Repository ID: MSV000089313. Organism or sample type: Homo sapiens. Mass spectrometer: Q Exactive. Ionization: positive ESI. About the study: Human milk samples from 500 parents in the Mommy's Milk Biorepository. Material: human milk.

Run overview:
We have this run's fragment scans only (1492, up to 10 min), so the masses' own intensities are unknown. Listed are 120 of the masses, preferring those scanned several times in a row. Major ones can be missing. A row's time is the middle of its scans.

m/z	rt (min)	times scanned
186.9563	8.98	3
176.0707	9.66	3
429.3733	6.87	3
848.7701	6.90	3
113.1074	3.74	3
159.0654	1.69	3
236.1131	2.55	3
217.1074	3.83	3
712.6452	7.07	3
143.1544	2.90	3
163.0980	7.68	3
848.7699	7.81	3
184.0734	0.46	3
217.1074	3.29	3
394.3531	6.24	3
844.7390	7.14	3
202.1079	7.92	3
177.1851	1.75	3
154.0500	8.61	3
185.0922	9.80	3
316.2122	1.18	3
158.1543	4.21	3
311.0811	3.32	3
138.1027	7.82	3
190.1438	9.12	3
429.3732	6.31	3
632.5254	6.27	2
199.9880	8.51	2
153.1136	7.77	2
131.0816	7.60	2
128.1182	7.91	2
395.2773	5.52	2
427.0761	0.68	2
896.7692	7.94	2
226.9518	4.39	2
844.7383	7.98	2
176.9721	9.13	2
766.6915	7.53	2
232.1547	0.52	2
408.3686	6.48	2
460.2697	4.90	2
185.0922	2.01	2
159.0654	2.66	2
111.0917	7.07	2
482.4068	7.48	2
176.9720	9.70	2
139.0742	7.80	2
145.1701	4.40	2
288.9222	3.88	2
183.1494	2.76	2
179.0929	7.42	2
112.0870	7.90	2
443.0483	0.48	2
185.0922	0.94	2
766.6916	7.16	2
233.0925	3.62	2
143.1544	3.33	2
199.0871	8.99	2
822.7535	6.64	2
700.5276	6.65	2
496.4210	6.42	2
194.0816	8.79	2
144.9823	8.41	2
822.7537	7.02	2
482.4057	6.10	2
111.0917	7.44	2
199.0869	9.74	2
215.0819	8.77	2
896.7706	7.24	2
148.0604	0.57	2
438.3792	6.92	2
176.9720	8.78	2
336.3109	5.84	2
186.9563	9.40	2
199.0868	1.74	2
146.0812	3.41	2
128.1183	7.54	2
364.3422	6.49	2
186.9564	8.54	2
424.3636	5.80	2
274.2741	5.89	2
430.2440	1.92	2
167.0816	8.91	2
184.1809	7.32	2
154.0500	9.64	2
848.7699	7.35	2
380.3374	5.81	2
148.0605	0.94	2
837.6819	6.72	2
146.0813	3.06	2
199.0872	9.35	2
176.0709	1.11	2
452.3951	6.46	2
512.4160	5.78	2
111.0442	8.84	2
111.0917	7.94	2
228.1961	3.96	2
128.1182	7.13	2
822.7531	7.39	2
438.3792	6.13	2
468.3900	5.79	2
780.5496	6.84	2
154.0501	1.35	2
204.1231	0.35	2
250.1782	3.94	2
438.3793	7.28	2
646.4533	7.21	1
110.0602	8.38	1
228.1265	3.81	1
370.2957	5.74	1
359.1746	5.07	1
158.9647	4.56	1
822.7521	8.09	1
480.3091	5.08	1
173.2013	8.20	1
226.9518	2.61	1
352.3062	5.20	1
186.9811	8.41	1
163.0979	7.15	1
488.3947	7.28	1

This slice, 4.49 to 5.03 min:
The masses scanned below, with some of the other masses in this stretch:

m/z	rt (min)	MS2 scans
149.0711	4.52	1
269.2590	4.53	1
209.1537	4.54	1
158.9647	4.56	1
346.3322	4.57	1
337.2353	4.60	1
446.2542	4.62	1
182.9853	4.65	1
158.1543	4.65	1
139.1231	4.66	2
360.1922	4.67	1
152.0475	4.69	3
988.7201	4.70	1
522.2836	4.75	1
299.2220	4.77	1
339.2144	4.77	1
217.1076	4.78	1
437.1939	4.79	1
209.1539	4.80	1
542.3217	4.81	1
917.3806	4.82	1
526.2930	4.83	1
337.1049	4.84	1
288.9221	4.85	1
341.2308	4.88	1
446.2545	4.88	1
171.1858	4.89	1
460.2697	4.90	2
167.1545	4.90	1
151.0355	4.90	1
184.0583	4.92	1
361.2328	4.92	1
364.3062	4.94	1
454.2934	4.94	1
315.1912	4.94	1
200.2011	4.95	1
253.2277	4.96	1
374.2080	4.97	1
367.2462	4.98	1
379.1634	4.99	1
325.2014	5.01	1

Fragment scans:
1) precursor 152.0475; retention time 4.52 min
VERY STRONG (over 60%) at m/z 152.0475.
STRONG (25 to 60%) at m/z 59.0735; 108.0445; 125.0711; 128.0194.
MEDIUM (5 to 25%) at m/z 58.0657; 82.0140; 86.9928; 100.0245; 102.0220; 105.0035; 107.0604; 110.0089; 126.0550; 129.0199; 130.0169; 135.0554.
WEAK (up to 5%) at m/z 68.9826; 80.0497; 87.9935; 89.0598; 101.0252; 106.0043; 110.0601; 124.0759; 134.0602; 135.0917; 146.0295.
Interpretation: The ion is C6H11KNO+. This ion alone may not settle the call.

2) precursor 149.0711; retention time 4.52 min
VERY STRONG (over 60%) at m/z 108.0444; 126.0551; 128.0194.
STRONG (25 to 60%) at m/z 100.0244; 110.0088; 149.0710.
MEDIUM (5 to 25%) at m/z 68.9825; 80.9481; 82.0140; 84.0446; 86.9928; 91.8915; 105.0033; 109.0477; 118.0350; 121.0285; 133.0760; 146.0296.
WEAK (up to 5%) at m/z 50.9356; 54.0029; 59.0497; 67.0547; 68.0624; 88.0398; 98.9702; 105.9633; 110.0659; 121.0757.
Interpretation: Tentative composition C8H9N2O+. Some main peaks are unassigned, so the spectrum may be mixed.

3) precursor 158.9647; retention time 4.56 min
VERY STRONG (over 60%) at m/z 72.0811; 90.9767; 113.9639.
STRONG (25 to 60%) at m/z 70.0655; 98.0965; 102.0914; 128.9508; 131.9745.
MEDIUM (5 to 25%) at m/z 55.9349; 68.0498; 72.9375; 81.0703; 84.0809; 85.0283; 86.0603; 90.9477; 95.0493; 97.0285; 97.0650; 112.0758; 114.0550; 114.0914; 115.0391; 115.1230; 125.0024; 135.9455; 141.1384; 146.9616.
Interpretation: Reads as salt cluster ion. A better scan would help confirm this. (p = 0.78)

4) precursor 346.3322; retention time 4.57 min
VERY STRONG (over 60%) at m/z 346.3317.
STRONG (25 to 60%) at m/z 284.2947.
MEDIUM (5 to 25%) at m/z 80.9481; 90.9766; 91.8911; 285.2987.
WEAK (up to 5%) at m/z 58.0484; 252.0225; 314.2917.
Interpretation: The ion is C20H44NO3+. A better scan would help confirm this.

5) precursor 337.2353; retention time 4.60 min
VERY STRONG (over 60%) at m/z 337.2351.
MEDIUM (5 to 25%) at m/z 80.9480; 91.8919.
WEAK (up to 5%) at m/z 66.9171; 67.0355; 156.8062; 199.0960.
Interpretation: Tentative composition C18H34NaO4+. A better scan would help confirm this.

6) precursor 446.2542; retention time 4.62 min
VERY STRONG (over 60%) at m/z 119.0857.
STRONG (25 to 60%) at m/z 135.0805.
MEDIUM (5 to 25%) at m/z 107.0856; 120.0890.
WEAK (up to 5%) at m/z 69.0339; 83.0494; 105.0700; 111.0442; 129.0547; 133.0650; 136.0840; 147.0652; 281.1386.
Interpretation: C25H36NO6+; most likely C25H32O6 as [M+NH4]+. No structure assigned. (p = 0.89).
Ranked candidates for C25H32O6 [M+NH4]+:
  Cc1ccc(C2OC(C(O)CO)C3OC(c4ccc(C)c(C)c4)OC(C)C3O2)cc1C (13%)
  Cc1ccc(C2OC3COC(c4ccc(C(C)C)cc4)OC3C(C(O)CO)O2)cc1C (9%)
  Cc1ccc(C2OCC3OC(c4ccc(C(C)C)cc4)OC(C(O)CO)C3O2)cc1C (5%)
  something else (73%)
Assigned peaks:
  m/z 135.0805 C9H11O+
  m/z 119.0857 C9H11+
  m/z 107.0856 C8H11+
  m/z 69.0339 C4H5O+

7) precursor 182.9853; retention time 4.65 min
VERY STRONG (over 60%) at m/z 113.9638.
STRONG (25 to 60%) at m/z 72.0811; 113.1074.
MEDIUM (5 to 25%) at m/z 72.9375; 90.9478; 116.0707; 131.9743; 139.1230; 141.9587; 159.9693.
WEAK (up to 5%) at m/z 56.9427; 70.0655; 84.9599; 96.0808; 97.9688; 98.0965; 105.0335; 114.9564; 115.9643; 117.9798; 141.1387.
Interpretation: Reads as inorganic or metal-containing ion. (p = 0.80)

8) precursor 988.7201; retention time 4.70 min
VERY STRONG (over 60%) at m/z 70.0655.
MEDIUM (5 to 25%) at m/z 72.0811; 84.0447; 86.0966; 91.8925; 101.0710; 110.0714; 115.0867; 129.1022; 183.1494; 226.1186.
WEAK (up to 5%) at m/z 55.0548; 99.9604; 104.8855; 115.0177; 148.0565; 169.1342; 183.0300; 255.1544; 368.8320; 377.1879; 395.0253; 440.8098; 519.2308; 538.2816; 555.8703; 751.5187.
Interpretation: Fragments with one fitting formula: 129.1022 C6H13N2O+, 115.0867 C5H11N2O+, 110.0714 C5H8N3+, 101.0710 C4H9N2O+, 86.0966 C5H12N+, 84.0447 C4H6NO+, 72.0811 C4H10N+, 70.0655 C4H8N+. No formula scored well. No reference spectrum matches.

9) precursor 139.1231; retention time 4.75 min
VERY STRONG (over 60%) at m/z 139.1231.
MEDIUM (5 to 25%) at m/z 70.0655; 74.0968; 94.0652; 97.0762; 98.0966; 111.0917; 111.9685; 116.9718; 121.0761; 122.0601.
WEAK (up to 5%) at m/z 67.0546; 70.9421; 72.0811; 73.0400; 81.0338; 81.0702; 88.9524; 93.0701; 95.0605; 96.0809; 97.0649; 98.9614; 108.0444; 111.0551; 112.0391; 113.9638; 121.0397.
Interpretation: Tentative composition C8H15N2+. (p = 0.88).
Assigned peaks:
  m/z 139.1231 C8H15N2+ (precursor)
  m/z 111.0917 C6H11N2+ (C2H4 lost)
  m/z 98.0966 C6H12N+ (C2H3N lost)
  m/z 97.0762 C5H9N2+ (C3H6 lost)
  m/z 96.0809 C6H10N+ (C2H5N lost)
  m/z 95.0605 C5H7N2+ (C3H8 lost)
  m/z 94.0652 C6H8N+ (C2H7N lost)
  m/z 93.0701 C7H9+ (CH6N2 lost)
  m/z 81.0702 C6H9+ (C2H6N2 lost)
  m/z 74.0968 C4H12N+ (C4H3N lost)
  m/z 72.0811 C4H10N+ (C4H5N lost)
  m/z 70.0655 C4H8N+ (C4H7N lost)
  m/z 67.0546 C5H7+ (C3H8N2 lost)

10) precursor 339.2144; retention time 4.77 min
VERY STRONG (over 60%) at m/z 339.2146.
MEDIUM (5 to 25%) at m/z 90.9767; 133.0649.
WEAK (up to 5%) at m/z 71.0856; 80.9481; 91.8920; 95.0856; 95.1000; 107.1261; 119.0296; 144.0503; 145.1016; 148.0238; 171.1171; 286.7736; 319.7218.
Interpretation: Tentative composition C17H32NaO5+.
Assigned peaks:
  m/z 339.2146 C17H32NaO5+ (precursor)
  m/z 171.1171 C13H15+
  m/z 145.1016 C11H13+
  m/z 133.0649 C9H9O+
  m/z 95.0856 C7H11+
  m/z 71.0856 C5H11+

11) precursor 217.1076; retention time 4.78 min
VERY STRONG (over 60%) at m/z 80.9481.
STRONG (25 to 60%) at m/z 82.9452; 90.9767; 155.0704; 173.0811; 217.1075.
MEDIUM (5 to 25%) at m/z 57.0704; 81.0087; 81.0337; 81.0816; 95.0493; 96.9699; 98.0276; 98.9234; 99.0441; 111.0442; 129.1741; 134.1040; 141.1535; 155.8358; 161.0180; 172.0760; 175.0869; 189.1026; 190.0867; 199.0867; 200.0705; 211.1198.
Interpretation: Tentative composition C10H17O5+. The call may need more than this one scan. Some main peaks are unassigned, so the spectrum may be mixed.

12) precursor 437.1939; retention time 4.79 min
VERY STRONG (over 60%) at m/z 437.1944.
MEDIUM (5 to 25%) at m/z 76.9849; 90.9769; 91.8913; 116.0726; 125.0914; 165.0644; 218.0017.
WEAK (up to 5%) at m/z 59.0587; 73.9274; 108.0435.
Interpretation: The ion is C24H30NaO6+. A better scan would help confirm this.

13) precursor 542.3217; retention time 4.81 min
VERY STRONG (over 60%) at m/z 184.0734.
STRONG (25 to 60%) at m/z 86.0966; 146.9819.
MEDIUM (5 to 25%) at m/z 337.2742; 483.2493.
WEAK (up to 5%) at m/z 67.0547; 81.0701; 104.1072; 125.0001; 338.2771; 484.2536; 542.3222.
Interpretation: Tentative composition C26H50NNaO7P+. (p = 0.87). Likely class: Glycerophospholipids.
Assigned peaks:
  m/z 542.3222 C26H50NNaO7P+ (precursor)
  m/z 483.2493 C23H41NaO7P+ (C3H9N lost)
  m/z 337.2742 C21H37O3+
  m/z 146.9819 C2H5NaO4P+
  m/z 86.0966 C5H12N+
  m/z 81.0701 C6H9+

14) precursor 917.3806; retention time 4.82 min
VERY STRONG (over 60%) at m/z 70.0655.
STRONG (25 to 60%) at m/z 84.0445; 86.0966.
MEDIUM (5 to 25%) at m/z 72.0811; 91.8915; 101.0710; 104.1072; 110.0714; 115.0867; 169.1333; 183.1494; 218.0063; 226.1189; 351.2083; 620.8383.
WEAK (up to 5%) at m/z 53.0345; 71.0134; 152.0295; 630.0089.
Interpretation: Fragments with one fitting formula: 169.1333 C9H17N2O+, 115.0867 C5H11N2O+, 110.0714 C5H8N3+, 104.1072 C5H14NO+, 101.0710 C4H9N2O+, 86.0966 C5H12N+, 84.0445 C4H6NO+, 72.0811 C4H10N+, 70.0655 C4H8N+. No formula scored well. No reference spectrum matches.

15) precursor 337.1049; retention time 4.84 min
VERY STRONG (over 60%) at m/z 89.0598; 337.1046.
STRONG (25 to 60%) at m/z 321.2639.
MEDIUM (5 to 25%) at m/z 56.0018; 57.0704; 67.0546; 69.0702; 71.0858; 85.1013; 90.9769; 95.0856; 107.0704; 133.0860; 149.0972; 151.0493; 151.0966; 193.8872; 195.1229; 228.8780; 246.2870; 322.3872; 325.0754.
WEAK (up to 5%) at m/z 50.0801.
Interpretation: Likely Diethylene glycol dibenzoate, O=C(OCCOCCOC(=O)c1ccccc1)c1ccccc1 (C18H18O5, [M+Na]+). This ion alone may not settle the call. (p = 0.79).
Assigned peaks:
  m/z 337.1046 C18H18NaO5+ (precursor)
  m/z 149.0972 C10H13O+ (C8H5NaO4 lost)
  m/z 107.0704 C4H11O3+
  m/z 95.0856 C7H11+
  m/z 85.1013 C6H13+
  m/z 71.0858 C5H11+
  m/z 69.0702 C5H9+
  m/z 67.0546 C5H7+
  m/z 57.0704 C4H9+

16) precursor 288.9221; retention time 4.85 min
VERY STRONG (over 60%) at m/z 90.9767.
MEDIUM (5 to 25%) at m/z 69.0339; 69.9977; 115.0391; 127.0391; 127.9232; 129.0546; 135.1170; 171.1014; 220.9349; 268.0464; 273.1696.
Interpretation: Reads as inorganic or metal-containing ion. (p = 0.80)

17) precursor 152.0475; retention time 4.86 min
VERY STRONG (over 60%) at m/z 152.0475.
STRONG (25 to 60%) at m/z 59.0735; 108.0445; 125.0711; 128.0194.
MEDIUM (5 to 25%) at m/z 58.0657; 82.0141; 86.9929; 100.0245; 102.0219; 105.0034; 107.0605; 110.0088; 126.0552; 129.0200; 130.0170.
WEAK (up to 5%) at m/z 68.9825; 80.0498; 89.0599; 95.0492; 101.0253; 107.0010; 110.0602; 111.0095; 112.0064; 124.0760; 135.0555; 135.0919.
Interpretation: Tentative composition C6H11KNO+. This ion alone may not settle the call.

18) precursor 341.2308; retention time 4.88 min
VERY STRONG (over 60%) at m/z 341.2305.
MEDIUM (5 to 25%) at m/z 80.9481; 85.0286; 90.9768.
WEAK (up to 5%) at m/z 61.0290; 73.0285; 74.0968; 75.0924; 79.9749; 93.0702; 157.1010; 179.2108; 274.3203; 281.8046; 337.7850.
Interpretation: Fragments with one fitting formula: 157.1010 C12H13+, 93.0702 C7H9+, 85.0286 C4H5O2+, 74.0968 C4H12N+, 73.0285 C3H5O2+. No formula scored well. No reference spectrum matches.

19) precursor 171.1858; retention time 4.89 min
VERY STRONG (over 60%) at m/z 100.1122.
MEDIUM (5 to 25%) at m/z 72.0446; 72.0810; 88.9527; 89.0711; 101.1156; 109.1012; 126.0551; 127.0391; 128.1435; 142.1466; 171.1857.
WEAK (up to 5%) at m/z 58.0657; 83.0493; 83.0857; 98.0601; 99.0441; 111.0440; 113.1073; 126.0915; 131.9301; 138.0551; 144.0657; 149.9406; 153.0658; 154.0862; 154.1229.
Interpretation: C10H23N2+; most likely C10H22N2 as [M+H]+. No structure assigned. (p = 0.88).
Assigned peaks:
  m/z 171.1857 C10H23N2+ (precursor)
  m/z 128.1435 C8H18N+ (C2H5N lost)
  m/z 100.1122 C6H14N+ (C4H9N lost)
  m/z 83.0857 C6H11+ (C4H12N2 lost)
  m/z 72.0810 C4H10N+ (C6H13N lost)

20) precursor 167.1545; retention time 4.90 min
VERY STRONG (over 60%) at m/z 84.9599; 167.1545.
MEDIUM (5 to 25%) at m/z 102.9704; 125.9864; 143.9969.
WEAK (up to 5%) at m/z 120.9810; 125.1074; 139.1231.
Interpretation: Tentative composition C10H19N2+. Possibly formed in the source. Some main peaks are unassigned, so the spectrum may be mixed.

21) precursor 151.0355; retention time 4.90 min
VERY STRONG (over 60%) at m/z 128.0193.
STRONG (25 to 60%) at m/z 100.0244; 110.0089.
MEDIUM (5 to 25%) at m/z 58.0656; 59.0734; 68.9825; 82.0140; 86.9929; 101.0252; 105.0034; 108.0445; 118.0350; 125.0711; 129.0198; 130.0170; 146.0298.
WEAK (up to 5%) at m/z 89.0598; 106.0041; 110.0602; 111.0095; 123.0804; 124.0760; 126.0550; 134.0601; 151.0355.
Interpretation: Probably not a sample metabolite as such: magnesium adduct ion, MgC5H7N2O2+. A better scan would help confirm this. (p = 0.77)

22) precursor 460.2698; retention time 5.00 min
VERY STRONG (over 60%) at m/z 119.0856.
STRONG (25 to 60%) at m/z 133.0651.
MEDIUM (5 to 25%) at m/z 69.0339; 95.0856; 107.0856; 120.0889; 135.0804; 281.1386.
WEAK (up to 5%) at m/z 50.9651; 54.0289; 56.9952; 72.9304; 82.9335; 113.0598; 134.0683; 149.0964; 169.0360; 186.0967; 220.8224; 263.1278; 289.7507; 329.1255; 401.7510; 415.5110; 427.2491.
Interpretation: C26H38NO6+; most likely C26H34O6 as [M+NH4]+. No structure assigned. (p = 0.80).
Assigned peaks:
  m/z 281.1386 C15H21O5+ (C11H17NO lost)
  m/z 263.1278 C15H19O4+ (C11H19NO2 lost)
  m/z 149.0964 C10H13O+
  m/z 135.0804 C9H11O+
  m/z 133.0651 C9H9O+
  m/z 119.0856 C9H11+
  m/z 113.0598 C6H9O2+
  m/z 107.0856 C8H11+
  m/z 95.0856 C7H11+
  m/z 69.0339 C4H5O+

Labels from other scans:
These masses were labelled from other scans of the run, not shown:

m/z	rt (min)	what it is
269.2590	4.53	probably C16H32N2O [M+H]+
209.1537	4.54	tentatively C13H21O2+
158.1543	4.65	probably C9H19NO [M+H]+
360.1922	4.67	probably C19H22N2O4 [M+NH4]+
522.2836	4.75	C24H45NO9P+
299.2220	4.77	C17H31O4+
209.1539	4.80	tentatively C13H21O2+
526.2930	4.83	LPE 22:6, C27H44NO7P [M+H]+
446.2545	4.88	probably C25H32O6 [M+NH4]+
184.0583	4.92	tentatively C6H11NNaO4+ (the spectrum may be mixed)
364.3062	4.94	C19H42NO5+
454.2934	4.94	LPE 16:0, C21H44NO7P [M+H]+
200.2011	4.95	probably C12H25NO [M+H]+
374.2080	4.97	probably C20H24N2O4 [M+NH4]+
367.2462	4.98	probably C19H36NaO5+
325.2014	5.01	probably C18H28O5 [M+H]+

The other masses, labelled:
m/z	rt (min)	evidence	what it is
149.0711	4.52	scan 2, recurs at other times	tentatively C8H9N2O+ (the spectrum may be mixed) (perhaps background, or a peak's tail)
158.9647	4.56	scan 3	probably a salt cluster ion
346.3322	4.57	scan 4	probably C20H44NO3+
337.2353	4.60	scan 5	tentatively C18H34NaO4+
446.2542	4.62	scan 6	probably C25H32O6 [M+NH4]+
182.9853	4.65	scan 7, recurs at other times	probably an inorganic or metal-containing ion (perhaps background, or a peak's tail)
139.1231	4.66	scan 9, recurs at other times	tentatively C8H15N2+ (perhaps background, or a peak's tail)
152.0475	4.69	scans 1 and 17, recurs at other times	probably C6H11KNO+ (perhaps background, or a peak's tail)
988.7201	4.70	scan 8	unknown
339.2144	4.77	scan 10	tentatively C17H32NaO5+
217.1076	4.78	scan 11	tentatively C10H17O5+ (the spectrum may be mixed)
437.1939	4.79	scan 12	probably C24H30NaO6+
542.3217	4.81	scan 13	tentatively C26H50NNaO7P+
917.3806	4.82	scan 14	unknown
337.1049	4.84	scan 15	likely Diethylene glycol dibenzoate, C18H18O5 [M+Na]+, usually a lab contaminant
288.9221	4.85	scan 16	probably an inorganic or metal-containing ion
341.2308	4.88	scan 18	unknown
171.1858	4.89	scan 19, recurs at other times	probably C10H22N2 [M+H]+ (perhaps background, or a peak's tail)
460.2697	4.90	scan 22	probably C26H34O6 [M+NH4]+
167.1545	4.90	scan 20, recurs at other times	tentatively C10H19N2+ (the spectrum may be mixed) (perhaps background, or a peak's tail)
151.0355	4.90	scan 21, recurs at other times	probably a magnesium adduct ion (perhaps background, or a peak's tail)
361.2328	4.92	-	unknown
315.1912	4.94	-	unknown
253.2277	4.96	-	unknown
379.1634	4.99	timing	probably [M+Na]+ of the molecule that gives 374.2080 (C20H24N2O4)

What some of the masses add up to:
- At 4.97 min, 2 masses probably come from one molecule, C20H24N2O4: 374.2080 [M+NH4]+ and 379.1634 [M+Na]+.